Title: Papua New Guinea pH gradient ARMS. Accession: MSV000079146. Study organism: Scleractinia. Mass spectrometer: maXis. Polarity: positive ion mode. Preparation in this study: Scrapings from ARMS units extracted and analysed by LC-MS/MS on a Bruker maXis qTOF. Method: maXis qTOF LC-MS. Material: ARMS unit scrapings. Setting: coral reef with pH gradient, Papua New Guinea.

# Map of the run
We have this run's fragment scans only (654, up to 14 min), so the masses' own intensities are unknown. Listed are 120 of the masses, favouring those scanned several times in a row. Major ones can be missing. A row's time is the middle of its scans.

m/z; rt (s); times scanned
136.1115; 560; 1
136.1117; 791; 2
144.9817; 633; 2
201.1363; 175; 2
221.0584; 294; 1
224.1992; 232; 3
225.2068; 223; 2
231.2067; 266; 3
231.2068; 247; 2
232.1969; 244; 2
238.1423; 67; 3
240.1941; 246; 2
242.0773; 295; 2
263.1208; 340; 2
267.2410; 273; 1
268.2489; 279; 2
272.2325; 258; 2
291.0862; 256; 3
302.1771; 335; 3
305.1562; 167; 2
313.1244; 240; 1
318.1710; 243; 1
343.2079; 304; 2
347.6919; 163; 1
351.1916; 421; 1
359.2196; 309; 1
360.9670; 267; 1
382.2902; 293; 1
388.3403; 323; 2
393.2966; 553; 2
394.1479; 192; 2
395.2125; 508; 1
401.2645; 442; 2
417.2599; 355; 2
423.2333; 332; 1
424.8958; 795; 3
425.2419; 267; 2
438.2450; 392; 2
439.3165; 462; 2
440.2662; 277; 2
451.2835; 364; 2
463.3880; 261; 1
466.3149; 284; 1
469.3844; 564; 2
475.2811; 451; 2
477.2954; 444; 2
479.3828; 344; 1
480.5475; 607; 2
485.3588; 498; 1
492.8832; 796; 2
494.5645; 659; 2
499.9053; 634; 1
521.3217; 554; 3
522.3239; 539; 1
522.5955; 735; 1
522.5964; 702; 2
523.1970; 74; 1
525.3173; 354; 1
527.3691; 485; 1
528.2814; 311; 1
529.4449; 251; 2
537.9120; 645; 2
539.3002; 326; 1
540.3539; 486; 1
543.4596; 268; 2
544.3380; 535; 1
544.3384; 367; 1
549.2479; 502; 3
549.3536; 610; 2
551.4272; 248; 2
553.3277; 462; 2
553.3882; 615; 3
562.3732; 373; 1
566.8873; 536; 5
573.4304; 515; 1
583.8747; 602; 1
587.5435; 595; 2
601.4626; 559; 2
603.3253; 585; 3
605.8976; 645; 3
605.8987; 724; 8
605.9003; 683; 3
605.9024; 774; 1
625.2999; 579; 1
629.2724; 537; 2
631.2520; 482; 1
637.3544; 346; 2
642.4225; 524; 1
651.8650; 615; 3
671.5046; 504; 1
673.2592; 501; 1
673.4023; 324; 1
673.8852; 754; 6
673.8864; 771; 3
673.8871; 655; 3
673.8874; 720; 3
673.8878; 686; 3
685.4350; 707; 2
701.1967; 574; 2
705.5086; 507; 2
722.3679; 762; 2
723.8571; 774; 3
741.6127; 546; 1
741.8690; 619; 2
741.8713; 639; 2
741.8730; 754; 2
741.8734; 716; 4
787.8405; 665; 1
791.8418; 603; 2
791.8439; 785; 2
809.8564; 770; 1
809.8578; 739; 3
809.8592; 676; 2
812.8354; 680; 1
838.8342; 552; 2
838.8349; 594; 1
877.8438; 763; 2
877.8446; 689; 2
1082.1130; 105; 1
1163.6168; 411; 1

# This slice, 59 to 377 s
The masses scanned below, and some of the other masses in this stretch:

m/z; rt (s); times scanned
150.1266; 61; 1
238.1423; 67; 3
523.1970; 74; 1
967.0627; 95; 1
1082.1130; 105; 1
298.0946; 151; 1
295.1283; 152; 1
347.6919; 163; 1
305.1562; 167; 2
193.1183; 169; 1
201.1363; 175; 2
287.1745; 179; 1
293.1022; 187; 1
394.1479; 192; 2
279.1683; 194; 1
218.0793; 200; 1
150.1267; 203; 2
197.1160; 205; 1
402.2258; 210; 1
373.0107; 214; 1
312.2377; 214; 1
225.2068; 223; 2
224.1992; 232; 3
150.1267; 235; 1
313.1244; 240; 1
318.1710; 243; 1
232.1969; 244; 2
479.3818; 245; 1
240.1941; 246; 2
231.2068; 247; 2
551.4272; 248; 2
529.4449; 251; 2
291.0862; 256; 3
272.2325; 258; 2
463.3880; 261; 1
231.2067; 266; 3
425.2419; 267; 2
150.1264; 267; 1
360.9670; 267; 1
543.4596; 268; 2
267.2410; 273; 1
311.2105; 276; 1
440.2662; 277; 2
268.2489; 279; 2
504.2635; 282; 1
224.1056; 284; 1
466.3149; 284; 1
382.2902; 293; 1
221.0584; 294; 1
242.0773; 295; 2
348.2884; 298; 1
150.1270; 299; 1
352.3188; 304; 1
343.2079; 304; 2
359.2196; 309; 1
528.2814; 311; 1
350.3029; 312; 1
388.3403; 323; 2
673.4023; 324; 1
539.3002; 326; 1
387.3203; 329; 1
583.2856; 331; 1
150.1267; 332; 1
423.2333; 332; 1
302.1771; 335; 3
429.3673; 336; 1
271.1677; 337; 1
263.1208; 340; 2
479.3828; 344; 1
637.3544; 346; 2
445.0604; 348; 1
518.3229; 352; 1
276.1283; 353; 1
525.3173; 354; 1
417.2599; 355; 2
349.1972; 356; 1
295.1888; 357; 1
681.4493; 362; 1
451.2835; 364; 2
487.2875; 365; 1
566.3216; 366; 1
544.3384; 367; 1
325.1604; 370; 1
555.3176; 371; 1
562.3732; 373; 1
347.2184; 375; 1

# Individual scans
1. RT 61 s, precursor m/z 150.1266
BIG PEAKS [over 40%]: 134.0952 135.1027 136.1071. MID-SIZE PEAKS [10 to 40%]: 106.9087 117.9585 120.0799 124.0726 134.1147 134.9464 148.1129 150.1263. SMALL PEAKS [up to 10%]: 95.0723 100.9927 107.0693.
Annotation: The ion is C10H16N+.
Peak formulas, by exact mass: m/z 120.0799 C8H10N+ loss of C2H6; m/z 134.0952 C9H12N+ loss of CH4; m/z 150.1263 precursor

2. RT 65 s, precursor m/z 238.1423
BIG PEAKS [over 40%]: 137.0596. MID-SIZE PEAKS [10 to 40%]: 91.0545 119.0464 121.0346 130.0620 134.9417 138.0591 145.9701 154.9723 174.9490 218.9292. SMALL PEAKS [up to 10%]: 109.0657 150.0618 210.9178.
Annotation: The ion is C13H20NO3+.
Peak formulas, by exact mass: m/z 91.0545 C7H7+; m/z 109.0657 C7H9O+; m/z 137.0596 C8H9O2+

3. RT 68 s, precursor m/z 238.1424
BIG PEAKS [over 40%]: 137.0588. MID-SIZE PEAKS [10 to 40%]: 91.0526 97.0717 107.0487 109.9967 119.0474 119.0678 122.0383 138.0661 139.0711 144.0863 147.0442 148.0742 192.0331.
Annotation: Tentative composition C13H20NO3+. A better scan would help confirm this. Much of the strong signal is not assigned to this ion.

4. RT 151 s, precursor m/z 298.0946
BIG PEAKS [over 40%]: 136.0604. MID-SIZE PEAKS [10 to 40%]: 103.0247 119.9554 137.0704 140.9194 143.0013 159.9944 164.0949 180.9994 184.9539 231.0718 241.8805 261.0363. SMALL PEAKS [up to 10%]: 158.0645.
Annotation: Tentative composition C11H16N5O3S+. A better scan would help confirm this.
Peak formulas, by exact mass: m/z 136.0604 C5H6N5+; m/z 137.0704 C7H9N2O+; m/z 158.0645 C7H12NOS+
Structure candidates for C11H15N5O3S [M+H]+, most likely first: CSC1C(O)C(CO)OC1n1cnc2c(N)ncnc21 (0.08); 5'-methylthioadenosine, CSCC1OC(n2cnc3c(N)ncnc32)C(O)C1O (0.04); CSC1C(CO)OC(n2cnc3c(N)ncnc32)C1O (0.03); other (0.85)

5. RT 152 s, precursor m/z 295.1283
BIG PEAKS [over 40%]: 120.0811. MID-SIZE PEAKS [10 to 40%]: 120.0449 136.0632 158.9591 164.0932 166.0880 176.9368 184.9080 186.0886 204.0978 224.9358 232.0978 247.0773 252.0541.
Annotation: [M+H]+ of C14H18N2O5; best candidate, uncertain: Glutamylphenylalanine, NC(CCC(=O)NC(Cc1ccccc1)C(=O)O)C(=O)O.
Peak formulas, by exact mass: m/z 120.0449 C7H6NO+; m/z 120.0811 C8H10N+; m/z 232.0978 C13H14NO3+ loss of CH5NO2
Structure candidates for C14H18N2O5 [M+H]+, most likely first: Glutamylphenylalanine, NC(CCC(=O)NC(Cc1ccccc1)C(=O)O)C(=O)O (0.56); other (0.44)

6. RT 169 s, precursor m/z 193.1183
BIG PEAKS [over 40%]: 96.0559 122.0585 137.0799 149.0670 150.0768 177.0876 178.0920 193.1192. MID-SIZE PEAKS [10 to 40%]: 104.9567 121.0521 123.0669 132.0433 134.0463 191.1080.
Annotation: Tentative composition C8H13N6+.
Peak formulas, by exact mass: m/z 96.0559 C4H6N3+ loss of C4H7N3; m/z 121.0521 C5H5N4+ loss of C3H8N2; m/z 123.0669 C5H7N4+ loss of C3H6N2; m/z 134.0463 C5H4N5+ loss of C3H9N; m/z 137.0799 C6H9N4+ loss of C2H4N2; m/z 150.0768 C6H8N5+ loss of C2H5N; m/z 177.0876 C7H9N6+ loss of CH4; m/z 193.1192 precursor
Structure candidates for C8H12N6 [M+H]+, most likely first: 6-N,8-N,8-N-trimethyl-7H-purine-6,8-diamine, CNc1ncnc2nc(N(C)C)[nH]c12 (0.19); N,3-dimethyl-2-methylimino-7H-purin-6-amine, CN=c1nc(NC)c2nc[nH]c2n1C (0.13); 6-N,6-N,8-N-trimethyl-7H-purine-6,8-diamine, CNc1nc2ncnc(N(C)C)c2[nH]1 (0.09); 2-N,6-N,6-N-trimethyl-7H-purine-2,6-diamine, CNc1nc(N(C)C)c2[nH]cnc2n1 (0.05); other (0.54)

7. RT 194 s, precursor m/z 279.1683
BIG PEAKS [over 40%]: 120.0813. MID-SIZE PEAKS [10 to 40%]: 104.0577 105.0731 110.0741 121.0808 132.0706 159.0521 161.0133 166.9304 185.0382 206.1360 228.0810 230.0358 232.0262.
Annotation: Tentative composition C15H23N2O3+. A better scan would help confirm this. Much of the strong signal is not assigned to this ion.

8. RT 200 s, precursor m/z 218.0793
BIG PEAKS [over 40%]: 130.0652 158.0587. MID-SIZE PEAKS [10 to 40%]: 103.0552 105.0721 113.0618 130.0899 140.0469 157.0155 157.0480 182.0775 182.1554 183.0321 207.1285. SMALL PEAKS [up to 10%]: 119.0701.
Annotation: Tentative composition C12H12NO3+.
Peak formulas, by exact mass: m/z 103.0552 C8H7+; m/z 130.0652 C9H8N+ loss of C3H4O3; m/z 158.0587 C10H8NO+ loss of C2H4O2

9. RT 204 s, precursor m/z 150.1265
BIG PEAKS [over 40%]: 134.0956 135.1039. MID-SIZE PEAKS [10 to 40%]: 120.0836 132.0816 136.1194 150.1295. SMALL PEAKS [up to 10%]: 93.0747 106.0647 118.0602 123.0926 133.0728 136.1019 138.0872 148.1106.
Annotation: The ion is C10H16N+. A better scan would help confirm this.
Peak formulas, by exact mass: m/z 106.0647 C7H8N+ loss of C3H8; m/z 134.0956 C9H12N+ loss of CH4

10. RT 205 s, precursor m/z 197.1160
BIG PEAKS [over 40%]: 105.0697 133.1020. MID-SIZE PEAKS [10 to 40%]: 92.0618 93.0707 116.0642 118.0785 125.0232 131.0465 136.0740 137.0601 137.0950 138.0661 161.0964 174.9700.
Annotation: [M+H]+ of C11H16O3; best candidate, uncertain: Loliolide, CC1(C)CC(O)CC2(C)OC(=O)C=C12.
Peak formulas, by exact mass: m/z 93.0707 C7H9+; m/z 105.0697 C8H9+ loss of C3H8O3; m/z 125.0232 C6H5O3+ loss of C5H12; m/z 133.1020 C10H13+ loss of CH2O2 + H2O; m/z 137.0601 C8H9O2+ loss of C3H8O; m/z 137.0950 C9H13O+ loss of C2H4O2; m/z 161.0964 C11H13O+ loss of 2 H2O
Structure candidates for C11H16O3 [M+H]+, most likely first: Loliolide, CC1(C)CC(O)CC2(C)OC(=O)C=C12 (0.56); other (0.44)

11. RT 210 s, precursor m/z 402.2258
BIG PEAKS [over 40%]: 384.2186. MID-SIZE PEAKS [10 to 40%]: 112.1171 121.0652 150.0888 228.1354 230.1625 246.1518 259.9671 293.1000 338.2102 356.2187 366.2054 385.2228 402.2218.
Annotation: Ion C23H32NO5+, likely [M+H]+ of C23H31NO5; structure open.
Peak formulas, by exact mass: m/z 121.0652 C8H9O+; m/z 338.2102 C22H28NO2+ loss of CH2O2 + H2O; m/z 356.2187 C22H30NO3+ loss of CH2O2; m/z 366.2054 C23H28NO3+ loss of 2 H2O; m/z 384.2186 C23H30NO4+ loss of H2O; m/z 402.2218 precursor
Structure candidates for C23H31NO5 [M+H]+, most likely first: C=CC1=CC2C3OC4(CCC(O4)C(C)CC(=O)C3O)CC(O)C3=NCCC32CC1 (0.12); C=CC1=CC2C3OC4(CCC(O4)C(C)CC(O)C3=O)CC(O)C3=NCCC32CC1 (0.04); other (0.84)

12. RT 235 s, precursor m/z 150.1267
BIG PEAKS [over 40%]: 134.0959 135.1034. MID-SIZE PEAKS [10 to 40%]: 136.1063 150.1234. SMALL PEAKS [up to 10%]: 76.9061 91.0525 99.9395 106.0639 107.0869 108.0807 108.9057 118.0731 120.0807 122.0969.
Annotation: Tentative composition C10H16N+.
Peak formulas, by exact mass: m/z 91.0525 C7H7+ loss of C3H9N; m/z 106.0639 C7H8N+ loss of C3H8; m/z 107.0869 C8H11+ loss of C2H5N; m/z 108.0807 C7H10N+ loss of C3H6; m/z 120.0807 C8H10N+ loss of C2H6; m/z 122.0969 C8H12N+ loss of C2H4; m/z 134.0959 C9H12N+ loss of CH4

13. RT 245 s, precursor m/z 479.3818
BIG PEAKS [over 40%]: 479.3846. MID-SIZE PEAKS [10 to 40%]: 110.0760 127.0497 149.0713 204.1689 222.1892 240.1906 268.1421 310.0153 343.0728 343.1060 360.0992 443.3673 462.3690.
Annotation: Tentative composition C28H51N2O4+. Much of the strong signal is not assigned to this ion.

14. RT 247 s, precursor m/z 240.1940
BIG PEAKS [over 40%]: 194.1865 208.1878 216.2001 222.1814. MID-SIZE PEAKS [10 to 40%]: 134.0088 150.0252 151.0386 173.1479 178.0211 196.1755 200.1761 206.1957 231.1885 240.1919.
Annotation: Tentative composition C14H26NO2+. A better scan would help confirm this. Much of the strong signal is not assigned to this ion.

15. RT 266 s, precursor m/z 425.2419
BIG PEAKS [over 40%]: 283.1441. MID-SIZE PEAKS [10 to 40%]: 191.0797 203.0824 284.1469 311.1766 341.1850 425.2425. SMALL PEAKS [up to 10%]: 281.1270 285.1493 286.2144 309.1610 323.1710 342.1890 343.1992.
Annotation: Ion C25H33N2O4+, likely [M+H]+ of C25H32N2O4; structure open.
Peak formulas, by exact mass: m/z 191.0797 C10H11N2O2+; m/z 203.0824 C11H11N2O2+; m/z 281.1270 C17H17N2O2+; m/z 286.2144 C19H28NO+; m/z 323.1710 C20H23N2O2+; m/z 343.1992 C20H27N2O3+ loss of C5H6O; m/z 425.2425 precursor

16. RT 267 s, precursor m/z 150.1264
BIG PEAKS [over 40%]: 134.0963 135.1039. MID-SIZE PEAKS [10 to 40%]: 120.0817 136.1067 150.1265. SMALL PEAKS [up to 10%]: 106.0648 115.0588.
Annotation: Tentative composition C10H16N+. A better scan would help confirm this.
Peak formulas, by exact mass: m/z 106.0648 C7H8N+ loss of C3H8; m/z 120.0817 C8H10N+ loss of C2H6; m/z 134.0963 C9H12N+ loss of CH4; m/z 150.1265 precursor

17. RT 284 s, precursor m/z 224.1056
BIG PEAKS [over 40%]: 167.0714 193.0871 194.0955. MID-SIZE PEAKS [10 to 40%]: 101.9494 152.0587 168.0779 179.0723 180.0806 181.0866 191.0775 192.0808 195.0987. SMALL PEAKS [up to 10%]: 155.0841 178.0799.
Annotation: Ion C15H14NO+, likely [M+H]+ of C15H13NO; structure open.
Peak formulas, by exact mass: m/z 155.0841 C12H11+ loss of C3H3NO; m/z 180.0806 C13H10N+ loss of C2H4O; m/z 192.0808 C14H10N+ loss of CH4O; m/z 194.0955 C14H12N+ loss of CH2O

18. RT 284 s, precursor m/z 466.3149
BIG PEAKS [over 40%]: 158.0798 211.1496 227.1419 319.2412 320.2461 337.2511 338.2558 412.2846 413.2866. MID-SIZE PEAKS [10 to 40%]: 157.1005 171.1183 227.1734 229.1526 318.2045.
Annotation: [M+H]+ of C26H43NO6, probably glycocholic acid, CC(CCC(=O)NCC(=O)O)C1CCC2C3C(O)CC4CC(O)CCC4(C)C3CC(O)C12C. Class: Steroids and steroid derivatives.
Peak formulas, by exact mass: m/z 157.1005 C12H13+; m/z 158.0798 C7H12NO3+ (piece *C(C)CCC(=O)NCC(=O)O); m/z 171.1183 C13H15+; m/z 211.1496 C16H19+; m/z 227.1419 C16H19O+; m/z 318.2045 C19H28NO3+; m/z 319.2412 C24H31+; m/z 337.2511 C24H33O+; m/z 412.2846 C26H38NO3+ loss of 3 H2O; m/z 413.2866 C23H41O6+ loss of C3H3N
Structure candidates for C26H43NO6 [M+H]+, most likely first: glycocholic acid, CC(CCC(=O)NCC(=O)O)C1CCC2C3C(O)CC4CC(O)CCC4(C)C3CC(O)C12C (0.77); CC(CCC(=O)NCC(=O)O)C1CCC2C3(O)CCC4CC(O)CCC4(C)C3CC(O)C12C (0.07); other (0.16)

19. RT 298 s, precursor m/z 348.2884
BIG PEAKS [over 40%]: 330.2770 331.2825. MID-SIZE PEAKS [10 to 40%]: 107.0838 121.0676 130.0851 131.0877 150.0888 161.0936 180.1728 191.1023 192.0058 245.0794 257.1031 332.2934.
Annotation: Tentative composition C22H38NO2+.
Peak formulas, by exact mass: m/z 107.0838 C8H11+; m/z 130.0851 C6H12NO2+; m/z 180.1728 C12H22N+; m/z 330.2770 C22H36NO+ loss of H2O

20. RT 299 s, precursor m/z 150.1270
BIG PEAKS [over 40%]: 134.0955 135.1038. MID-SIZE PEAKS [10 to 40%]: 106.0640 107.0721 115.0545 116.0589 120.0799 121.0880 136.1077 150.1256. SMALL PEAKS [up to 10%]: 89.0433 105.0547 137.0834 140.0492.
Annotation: The ion is C10H16N+.
Peak formulas, by exact mass: m/z 106.0640 C7H8N+ loss of C3H8; m/z 120.0799 C8H10N+ loss of C2H6; m/z 134.0955 C9H12N+ loss of CH4; m/z 150.1256 precursor

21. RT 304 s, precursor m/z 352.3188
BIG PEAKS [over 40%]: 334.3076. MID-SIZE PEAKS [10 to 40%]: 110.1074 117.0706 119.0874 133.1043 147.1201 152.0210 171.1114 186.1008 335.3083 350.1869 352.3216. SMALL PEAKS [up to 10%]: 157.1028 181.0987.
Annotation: Tentative composition C22H42NO2+. A better scan would help confirm this.
Peak formulas, by exact mass: m/z 117.0706 C9H9+; m/z 334.3076 C22H40NO+ loss of H2O; m/z 352.3216 precursor

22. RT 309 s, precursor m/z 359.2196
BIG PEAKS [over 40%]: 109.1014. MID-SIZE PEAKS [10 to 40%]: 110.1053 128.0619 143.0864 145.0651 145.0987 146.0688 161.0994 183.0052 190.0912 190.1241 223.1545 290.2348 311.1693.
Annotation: Tentative composition C20H32NaO4+. Much of the strong signal is not assigned to this ion.

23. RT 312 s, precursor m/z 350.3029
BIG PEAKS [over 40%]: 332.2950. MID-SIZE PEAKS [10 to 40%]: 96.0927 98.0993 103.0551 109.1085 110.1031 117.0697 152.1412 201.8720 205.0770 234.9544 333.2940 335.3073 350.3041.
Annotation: Tentative composition C22H40NO2+. Much of the strong signal is not assigned to this ion.

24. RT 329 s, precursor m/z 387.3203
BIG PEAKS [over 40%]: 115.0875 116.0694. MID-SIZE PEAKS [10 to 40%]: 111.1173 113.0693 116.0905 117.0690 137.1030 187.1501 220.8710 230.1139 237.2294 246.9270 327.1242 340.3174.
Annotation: Tentative composition C21H43N2O4+. A better scan would help confirm this.

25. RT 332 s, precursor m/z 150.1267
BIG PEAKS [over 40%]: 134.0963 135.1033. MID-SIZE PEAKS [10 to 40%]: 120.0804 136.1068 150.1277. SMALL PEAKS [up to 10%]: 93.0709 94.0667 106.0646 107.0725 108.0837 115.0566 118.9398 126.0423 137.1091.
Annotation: Tentative composition C10H16N+. A better scan would help confirm this.
Peak formulas, by exact mass: m/z 93.0709 C7H9+ loss of C3H7N; m/z 94.0667 C6H8N+ loss of C4H8; m/z 106.0646 C7H8N+ loss of C3H8; m/z 120.0804 C8H10N+ loss of C2H6; m/z 134.0963 C9H12N+ loss of CH4; m/z 150.1277 precursor

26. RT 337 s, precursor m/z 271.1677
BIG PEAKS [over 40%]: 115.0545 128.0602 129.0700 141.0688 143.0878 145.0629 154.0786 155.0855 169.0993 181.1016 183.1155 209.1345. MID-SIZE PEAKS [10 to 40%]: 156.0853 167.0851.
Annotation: Tentative composition C18H23O2+. A better scan would help confirm this.
Peak formulas, by exact mass: m/z 115.0545 C9H7+; m/z 129.0700 C10H9+; m/z 141.0688 C11H9+; m/z 145.0629 C10H9O+; m/z 155.0855 C12H11+; m/z 167.0851 C13H11+; m/z 169.0993 C13H13+; m/z 181.1016 C14H13+ loss of C4H10O2; m/z 183.1155 C14H15+ loss of C4H8O2

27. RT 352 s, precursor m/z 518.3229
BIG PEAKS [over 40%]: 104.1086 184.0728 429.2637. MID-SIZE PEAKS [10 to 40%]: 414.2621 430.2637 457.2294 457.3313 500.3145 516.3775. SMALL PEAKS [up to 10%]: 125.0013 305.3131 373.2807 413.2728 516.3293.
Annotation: Probably LPC 18:3, C26H48NO7P, as [M+H]+.
Peak formulas, by exact mass: m/z 184.0728 C5H15NO4P+; m/z 500.3145 C26H47NO6P+ loss of H2O

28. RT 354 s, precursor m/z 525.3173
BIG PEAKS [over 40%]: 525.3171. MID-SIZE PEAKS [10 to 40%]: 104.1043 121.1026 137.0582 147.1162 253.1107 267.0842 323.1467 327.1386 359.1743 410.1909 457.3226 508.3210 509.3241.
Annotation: Tentative composition C30H46NaO6+. A better scan would help confirm this.

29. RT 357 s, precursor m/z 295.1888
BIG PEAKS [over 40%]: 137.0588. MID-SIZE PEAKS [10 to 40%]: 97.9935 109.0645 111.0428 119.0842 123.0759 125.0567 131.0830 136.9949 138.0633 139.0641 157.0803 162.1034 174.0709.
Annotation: Tentative composition C17H27O4+. Much of the strong signal is not assigned to this ion.

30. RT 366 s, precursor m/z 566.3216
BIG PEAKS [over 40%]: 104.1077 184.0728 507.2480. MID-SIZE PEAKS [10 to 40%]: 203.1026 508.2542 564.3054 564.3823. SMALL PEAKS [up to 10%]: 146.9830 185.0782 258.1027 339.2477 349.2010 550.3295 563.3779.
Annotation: The ion is C28H50NNaO7P+.
Peak formulas, by exact mass: m/z 104.1077 C5H14NO+; m/z 203.1026 C11H16NaO2+; m/z 507.2480 C25H41NaO7P+ loss of C3H9N

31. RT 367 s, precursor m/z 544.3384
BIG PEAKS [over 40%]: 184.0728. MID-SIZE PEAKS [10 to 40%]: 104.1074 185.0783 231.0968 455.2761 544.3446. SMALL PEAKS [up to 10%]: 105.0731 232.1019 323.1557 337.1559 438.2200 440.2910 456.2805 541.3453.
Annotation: Ion C28H51NO7P+, likely [M+H]+ of C28H50NO7P; structure open. Class: Glycerophospholipids.
Peak formulas, by exact mass: m/z 104.1074 C5H14NO+; m/z 184.0728 C5H15NO4P+; m/z 231.0968 C7H20O6P+; m/z 440.2910 C24H43NO4P+; m/z 456.2805 C24H43NO5P+ loss of C4H8O2; m/z 544.3446 precursor

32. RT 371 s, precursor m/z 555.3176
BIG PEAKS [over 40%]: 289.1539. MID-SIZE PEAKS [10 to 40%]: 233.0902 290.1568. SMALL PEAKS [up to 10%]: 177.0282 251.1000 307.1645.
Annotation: The ion is C24H54NaO8P2+.
Peak formulas, by exact mass: m/z 177.0282 C4H11NaO4P+; m/z 233.0902 C8H19NaO4P+

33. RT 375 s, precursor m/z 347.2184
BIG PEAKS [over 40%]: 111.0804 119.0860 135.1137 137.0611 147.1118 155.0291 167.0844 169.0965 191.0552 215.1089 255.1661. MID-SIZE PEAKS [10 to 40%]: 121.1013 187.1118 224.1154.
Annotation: Tentative composition C19H32NaO4+. Another ion of the same compound would help confirm this.
Peak formulas, by exact mass: m/z 111.0804 C7H11O+; m/z 119.0860 C9H11+; m/z 121.1013 C9H13+; m/z 137.0611 C8H9O2+; m/z 155.0291 C5H8NaO4+; m/z 187.1118 C13H15O+

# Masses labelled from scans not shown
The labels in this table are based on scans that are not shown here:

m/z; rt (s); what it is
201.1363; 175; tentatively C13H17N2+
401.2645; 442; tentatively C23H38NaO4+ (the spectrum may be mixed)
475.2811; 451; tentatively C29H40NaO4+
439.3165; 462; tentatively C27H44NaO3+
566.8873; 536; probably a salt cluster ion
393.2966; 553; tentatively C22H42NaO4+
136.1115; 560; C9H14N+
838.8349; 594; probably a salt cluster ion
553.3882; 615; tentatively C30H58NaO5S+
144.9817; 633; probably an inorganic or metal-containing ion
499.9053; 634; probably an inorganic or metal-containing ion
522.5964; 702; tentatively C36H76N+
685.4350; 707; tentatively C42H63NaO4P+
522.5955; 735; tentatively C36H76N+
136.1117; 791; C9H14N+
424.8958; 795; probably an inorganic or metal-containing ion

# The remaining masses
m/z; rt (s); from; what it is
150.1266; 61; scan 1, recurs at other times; C10H16N+ (perhaps background, or a peak's tail)
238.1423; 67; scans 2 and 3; C13H20NO3+
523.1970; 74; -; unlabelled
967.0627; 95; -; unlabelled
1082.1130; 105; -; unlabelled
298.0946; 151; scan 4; tentatively C11H16N5O3S+
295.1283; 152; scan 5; tentatively Glutamylphenylalanine, C14H18N2O5 [M+H]+
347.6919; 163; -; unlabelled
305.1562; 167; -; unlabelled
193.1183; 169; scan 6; tentatively C8H13N6+
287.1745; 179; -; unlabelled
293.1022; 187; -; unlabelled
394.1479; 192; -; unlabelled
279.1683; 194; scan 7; tentatively C15H23N2O3+ (the spectrum may be mixed)
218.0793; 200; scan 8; tentatively C12H12NO3+
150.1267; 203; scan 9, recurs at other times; probably C10H16N+ (perhaps background, or a peak's tail)
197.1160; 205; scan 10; tentatively Loliolide, C11H16O3 [M+H]+
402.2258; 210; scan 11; probably C23H31NO5 [M+H]+
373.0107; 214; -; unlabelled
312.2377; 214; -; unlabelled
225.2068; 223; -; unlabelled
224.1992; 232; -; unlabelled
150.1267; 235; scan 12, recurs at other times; tentatively C10H16N+ (perhaps background, or a peak's tail)
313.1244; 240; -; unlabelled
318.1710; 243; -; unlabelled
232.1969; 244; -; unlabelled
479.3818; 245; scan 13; tentatively C28H51N2O4+ (the spectrum may be mixed)
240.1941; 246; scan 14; tentatively C14H26NO2+ (the spectrum may be mixed)
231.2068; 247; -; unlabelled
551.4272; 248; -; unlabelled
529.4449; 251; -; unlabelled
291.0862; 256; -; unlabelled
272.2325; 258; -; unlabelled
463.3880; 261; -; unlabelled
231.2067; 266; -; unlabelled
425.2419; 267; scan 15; probably C25H32N2O4 [M+H]+
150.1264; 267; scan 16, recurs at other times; tentatively C10H16N+ (perhaps background, or a peak's tail)
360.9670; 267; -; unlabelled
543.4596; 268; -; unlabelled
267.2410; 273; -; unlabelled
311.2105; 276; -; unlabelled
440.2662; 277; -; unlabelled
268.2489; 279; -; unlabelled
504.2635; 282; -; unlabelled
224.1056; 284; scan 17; probably C15H13NO [M+H]+
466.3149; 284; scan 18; likely glycocholic acid, C26H43NO6 [M+H]+
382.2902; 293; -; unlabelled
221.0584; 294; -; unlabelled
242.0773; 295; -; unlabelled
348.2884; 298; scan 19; tentatively C22H38NO2+
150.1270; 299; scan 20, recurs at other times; C10H16N+ (perhaps background, or a peak's tail)
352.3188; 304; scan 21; tentatively C22H42NO2+
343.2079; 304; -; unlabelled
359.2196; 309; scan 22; tentatively C20H32NaO4+ (the spectrum may be mixed)
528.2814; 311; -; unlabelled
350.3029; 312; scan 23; tentatively C22H40NO2+ (the spectrum may be mixed)
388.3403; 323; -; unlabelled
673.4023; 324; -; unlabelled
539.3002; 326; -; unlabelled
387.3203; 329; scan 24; tentatively C21H43N2O4+
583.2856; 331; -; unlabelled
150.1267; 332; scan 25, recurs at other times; tentatively C10H16N+ (perhaps background, or a peak's tail)
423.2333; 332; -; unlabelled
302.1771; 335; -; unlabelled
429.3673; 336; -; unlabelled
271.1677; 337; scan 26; tentatively C18H23O2+
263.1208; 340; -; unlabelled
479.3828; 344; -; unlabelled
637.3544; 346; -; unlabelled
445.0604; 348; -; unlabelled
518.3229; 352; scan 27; likely LPC 18:3, C26H48NO7P [M+H]+
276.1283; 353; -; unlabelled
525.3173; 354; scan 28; tentatively C30H46NaO6+
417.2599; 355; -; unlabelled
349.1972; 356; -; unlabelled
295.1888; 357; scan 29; tentatively C17H27O4+ (the spectrum may be mixed)
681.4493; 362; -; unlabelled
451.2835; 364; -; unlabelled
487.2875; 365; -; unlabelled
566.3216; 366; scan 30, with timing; probably [M+Na]+ of the molecule that gives 544.3384 (C28H50NO7P)
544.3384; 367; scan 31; probably C28H50NO7P [M+H]+
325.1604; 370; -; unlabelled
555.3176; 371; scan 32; C24H54NaO8P2+
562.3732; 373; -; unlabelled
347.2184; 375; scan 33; tentatively C19H32NaO4+
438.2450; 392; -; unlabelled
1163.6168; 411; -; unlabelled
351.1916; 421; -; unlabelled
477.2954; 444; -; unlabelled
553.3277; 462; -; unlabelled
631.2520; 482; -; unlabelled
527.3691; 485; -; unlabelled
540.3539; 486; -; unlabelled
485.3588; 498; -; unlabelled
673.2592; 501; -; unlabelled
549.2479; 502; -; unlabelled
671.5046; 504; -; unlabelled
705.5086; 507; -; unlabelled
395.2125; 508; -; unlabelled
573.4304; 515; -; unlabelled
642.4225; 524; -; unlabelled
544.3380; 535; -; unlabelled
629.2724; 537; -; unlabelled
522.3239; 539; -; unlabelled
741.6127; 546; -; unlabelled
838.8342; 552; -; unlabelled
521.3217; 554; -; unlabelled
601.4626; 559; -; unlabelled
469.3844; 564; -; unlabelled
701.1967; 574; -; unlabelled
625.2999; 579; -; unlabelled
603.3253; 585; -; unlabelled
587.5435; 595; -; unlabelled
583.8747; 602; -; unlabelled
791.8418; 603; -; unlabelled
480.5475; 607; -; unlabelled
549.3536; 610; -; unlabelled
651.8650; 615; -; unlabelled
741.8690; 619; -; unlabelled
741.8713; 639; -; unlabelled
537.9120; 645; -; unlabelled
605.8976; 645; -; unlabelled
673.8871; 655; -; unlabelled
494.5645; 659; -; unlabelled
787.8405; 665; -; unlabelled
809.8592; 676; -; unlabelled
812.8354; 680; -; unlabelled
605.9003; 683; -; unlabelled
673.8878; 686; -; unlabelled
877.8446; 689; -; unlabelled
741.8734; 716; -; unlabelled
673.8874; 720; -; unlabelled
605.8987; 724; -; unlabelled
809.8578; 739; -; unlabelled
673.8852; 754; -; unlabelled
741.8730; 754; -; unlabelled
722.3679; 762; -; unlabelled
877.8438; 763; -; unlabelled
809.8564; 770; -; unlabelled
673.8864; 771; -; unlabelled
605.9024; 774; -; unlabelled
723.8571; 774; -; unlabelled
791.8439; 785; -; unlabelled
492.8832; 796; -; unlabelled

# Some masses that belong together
- At 367 s, 2 masses probably come from one molecule, C28H50NO7P: 544.3384 [M+H]+ and 566.3216 [M+Na]+.